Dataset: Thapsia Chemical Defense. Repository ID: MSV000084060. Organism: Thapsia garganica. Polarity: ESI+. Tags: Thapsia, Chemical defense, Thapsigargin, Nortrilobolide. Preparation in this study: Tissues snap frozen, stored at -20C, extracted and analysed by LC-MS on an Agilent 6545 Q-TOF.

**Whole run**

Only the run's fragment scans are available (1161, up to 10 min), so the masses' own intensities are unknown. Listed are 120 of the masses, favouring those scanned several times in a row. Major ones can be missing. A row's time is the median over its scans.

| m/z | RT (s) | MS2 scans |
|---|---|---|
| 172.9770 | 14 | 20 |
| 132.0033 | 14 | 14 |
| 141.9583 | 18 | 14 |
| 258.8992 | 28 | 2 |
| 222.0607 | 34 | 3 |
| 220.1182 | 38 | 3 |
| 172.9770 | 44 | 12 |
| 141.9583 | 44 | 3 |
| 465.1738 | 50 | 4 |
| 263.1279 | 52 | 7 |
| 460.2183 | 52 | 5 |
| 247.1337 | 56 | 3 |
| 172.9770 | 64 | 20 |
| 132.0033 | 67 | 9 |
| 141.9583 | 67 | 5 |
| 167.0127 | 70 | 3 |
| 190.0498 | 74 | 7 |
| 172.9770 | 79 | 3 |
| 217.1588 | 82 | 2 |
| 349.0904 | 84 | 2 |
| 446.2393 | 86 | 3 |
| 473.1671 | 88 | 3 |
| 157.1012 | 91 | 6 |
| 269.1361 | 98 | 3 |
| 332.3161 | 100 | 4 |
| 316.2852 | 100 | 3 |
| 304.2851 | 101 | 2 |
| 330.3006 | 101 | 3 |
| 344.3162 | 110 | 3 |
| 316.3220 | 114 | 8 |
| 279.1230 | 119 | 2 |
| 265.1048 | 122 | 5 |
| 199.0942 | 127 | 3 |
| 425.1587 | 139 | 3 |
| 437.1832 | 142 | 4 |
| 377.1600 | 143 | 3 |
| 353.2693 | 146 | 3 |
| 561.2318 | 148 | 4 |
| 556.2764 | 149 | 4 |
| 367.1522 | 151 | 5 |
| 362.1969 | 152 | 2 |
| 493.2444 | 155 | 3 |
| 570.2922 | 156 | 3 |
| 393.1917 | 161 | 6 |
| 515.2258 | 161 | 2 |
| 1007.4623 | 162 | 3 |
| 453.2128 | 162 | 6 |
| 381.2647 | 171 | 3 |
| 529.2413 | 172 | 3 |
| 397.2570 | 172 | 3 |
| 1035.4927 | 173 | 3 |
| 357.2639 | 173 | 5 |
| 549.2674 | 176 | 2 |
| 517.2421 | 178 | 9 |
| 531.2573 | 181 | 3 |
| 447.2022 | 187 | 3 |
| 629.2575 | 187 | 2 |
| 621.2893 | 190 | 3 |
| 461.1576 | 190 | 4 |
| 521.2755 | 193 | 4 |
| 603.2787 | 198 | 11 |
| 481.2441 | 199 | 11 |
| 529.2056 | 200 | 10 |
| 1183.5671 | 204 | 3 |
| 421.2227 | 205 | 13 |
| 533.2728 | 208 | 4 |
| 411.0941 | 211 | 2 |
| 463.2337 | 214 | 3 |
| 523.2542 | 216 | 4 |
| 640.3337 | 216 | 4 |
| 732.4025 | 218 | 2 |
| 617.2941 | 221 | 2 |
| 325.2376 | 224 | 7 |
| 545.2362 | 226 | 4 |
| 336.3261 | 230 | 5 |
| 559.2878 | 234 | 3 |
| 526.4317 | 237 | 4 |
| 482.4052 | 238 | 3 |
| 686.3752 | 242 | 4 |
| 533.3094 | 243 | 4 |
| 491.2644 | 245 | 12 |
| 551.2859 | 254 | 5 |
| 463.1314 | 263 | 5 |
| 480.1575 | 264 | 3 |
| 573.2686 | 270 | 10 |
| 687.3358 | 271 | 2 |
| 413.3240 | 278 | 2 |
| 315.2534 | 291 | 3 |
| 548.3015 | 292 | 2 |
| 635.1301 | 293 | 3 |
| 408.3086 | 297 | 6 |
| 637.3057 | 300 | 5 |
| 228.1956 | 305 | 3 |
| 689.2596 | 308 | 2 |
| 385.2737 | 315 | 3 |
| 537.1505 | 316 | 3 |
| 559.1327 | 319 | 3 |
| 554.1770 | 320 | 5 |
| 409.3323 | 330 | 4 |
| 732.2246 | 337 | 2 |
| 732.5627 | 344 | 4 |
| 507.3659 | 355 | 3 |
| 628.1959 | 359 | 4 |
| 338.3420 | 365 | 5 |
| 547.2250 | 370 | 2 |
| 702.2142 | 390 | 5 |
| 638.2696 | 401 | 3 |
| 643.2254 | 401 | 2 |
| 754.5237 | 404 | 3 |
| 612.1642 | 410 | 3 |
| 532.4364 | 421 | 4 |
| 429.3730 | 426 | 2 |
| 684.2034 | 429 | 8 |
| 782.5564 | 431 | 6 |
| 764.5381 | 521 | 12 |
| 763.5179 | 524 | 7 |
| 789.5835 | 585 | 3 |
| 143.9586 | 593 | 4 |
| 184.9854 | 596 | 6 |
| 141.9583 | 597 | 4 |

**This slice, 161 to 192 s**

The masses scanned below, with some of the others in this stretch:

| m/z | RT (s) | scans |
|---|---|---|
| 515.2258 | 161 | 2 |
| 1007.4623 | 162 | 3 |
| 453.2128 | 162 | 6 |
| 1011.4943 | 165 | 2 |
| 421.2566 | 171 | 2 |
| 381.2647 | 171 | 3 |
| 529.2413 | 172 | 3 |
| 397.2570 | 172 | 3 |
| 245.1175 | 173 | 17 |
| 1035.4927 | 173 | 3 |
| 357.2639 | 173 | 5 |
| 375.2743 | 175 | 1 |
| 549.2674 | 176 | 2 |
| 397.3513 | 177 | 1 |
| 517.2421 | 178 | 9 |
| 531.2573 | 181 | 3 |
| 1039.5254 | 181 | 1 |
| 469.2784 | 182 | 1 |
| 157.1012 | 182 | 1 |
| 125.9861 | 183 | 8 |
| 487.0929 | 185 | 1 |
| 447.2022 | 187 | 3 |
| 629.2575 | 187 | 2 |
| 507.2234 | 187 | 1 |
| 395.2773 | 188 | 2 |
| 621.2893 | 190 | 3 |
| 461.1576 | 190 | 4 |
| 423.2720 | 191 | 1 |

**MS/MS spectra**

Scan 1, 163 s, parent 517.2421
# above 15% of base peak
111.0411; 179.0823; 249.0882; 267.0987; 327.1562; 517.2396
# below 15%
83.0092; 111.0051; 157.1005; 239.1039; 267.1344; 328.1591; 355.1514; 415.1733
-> Best ion formula, uncertain: C28H37O9+. This scan alone may not settle the call. Some main peaks are unassigned, so the spectrum may be mixed.

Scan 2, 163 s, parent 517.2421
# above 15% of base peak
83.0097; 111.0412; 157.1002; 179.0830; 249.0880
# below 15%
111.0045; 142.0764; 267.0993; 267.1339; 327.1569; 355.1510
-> Likely formula C26H38O9 ([M+Na]+, ion C26H38NaO9+). This ion alone may not settle the call. Estimated probability 0.71.

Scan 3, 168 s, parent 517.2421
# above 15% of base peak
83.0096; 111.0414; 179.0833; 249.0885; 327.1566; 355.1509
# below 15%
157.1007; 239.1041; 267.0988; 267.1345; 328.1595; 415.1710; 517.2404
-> Best ion formula, uncertain: C28H37O9+. This scan alone may not settle the call. Estimated probability 0.65.

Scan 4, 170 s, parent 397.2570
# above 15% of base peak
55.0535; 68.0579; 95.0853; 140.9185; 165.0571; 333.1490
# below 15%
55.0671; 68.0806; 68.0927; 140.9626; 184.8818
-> Best ion formula, uncertain: C22H37O6+. This scan alone may not settle the call. Some main peaks are unassigned, so the spectrum may be mixed.

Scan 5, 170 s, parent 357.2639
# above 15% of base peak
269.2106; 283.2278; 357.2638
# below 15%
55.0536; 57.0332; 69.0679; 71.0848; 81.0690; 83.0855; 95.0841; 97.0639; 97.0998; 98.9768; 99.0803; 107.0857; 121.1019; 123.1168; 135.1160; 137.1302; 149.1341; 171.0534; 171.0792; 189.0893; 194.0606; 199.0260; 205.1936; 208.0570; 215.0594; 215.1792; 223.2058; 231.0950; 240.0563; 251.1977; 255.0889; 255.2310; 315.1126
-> Likely formula C20H36O5 ([M+H]+, ion C20H37O5+). This scan alone may not settle the call. Estimated probability 0.88.

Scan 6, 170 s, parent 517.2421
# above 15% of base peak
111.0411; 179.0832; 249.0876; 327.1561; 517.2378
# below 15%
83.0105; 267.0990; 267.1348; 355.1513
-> Best ion formula, uncertain: C28H37O9+. This scan alone may not settle the call. Some main peaks are unassigned, so the spectrum may be mixed.

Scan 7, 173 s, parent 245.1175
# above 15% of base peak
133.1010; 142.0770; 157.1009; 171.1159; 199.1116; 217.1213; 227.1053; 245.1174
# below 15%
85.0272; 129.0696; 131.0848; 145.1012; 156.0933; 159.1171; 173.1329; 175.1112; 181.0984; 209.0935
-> The ion is C15H17O3+. Estimated probability 1.00.

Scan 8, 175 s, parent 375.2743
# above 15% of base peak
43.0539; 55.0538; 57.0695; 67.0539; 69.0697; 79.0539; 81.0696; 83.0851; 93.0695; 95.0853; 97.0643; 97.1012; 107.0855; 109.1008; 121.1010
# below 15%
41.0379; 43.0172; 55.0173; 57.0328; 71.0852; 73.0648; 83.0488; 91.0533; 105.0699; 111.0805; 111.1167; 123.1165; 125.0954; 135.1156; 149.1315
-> Peaks explained: 69.0697 C5H9+, 67.0539 C5H7+, 55.0538 C4H7+. Likely formula C20H38O6 ([M+H]+, ion C20H39O6+). Estimated probability 0.93.

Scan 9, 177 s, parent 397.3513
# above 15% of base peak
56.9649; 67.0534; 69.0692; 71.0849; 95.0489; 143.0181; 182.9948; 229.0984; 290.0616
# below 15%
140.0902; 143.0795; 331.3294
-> Low-mass fragments fit 71.0849 C5H11+, 69.0692 C5H9+.

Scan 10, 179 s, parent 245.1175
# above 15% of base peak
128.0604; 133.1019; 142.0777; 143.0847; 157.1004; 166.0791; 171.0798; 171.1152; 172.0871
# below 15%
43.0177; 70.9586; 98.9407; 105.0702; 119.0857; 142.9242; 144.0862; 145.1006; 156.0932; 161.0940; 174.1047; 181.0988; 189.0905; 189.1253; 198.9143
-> The ion is C15H17O3+. Estimated probability 0.99.

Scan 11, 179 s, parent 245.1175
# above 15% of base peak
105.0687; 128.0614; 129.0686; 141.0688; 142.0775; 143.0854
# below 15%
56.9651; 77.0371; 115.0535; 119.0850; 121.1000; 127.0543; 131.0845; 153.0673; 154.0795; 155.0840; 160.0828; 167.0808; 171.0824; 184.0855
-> The ion is C15H17O3+. Estimated probability 0.99.

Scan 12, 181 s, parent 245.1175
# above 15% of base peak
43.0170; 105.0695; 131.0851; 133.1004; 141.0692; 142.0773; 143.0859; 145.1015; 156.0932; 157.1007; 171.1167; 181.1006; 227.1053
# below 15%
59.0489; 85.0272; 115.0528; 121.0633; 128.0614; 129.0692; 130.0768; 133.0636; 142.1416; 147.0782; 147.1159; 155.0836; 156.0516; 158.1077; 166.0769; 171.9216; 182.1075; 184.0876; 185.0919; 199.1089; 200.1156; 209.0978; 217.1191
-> Assigned product ions: 171.1167 C13H15+, 157.1007 C12H13+, 141.0692 C11H9+, 133.1004 C10H13+, 105.0695 C8H9+, 43.0170 C2H3O+. The ion is C15H17O3+. Estimated probability 1.00.

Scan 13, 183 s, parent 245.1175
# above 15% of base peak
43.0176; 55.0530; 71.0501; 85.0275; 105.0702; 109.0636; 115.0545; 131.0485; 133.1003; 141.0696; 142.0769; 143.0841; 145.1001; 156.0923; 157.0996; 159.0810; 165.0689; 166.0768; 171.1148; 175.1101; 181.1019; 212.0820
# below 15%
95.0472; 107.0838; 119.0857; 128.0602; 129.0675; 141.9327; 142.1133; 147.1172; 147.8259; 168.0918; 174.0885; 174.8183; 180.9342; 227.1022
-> The ion is C15H17O3+. Estimated probability 1.00.

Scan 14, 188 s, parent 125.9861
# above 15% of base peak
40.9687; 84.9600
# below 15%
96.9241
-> Reads as inorganic or metal-containing ion. Estimated probability 0.80.

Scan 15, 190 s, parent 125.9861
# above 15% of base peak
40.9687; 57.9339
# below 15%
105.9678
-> Reads as inorganic or metal-containing ion. This scan alone may not settle the call. Estimated probability 0.75.

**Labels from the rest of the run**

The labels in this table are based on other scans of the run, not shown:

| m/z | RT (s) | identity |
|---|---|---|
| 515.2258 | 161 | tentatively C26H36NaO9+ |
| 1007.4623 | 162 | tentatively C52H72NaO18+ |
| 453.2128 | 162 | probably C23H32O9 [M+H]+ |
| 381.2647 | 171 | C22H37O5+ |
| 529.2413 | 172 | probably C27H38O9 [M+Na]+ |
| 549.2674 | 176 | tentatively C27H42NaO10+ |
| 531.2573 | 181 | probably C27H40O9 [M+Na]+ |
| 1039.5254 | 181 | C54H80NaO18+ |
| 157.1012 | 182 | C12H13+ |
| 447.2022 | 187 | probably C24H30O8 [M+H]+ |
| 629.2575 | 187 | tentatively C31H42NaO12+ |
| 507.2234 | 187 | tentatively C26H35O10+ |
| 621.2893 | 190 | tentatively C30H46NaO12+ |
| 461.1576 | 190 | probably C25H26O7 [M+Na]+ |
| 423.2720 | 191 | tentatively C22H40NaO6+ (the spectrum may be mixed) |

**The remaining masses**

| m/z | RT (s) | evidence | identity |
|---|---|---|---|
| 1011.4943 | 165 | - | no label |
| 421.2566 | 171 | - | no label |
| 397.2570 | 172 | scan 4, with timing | tentatively C22H37O6+ (the spectrum may be mixed), though it may just be [M+Na]+ of the molecule that gives 375.2743 (C20H38O6) |
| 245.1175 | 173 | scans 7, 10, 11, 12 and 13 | C15H17O3+ |
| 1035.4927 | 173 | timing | probably [2M+Na]+ of the molecule that gives 529.2413 (C27H38O9) |
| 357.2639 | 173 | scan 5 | probably C20H36O5 [M+H]+ |
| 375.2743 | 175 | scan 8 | probably C20H38O6 [M+H]+ |
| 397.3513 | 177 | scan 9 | no label |
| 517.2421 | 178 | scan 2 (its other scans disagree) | probably C26H38O9 [M+Na]+ |
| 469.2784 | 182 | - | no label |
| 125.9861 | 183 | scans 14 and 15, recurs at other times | probably an inorganic or metal-containing ion (perhaps background, or a peak's tail) |
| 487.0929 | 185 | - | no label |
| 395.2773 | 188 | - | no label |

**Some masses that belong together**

- At 172 s, 2 masses probably come from one molecule, C27H38O9: 529.2413 [M+Na]+ and 1035.4927 [2M+Na]+.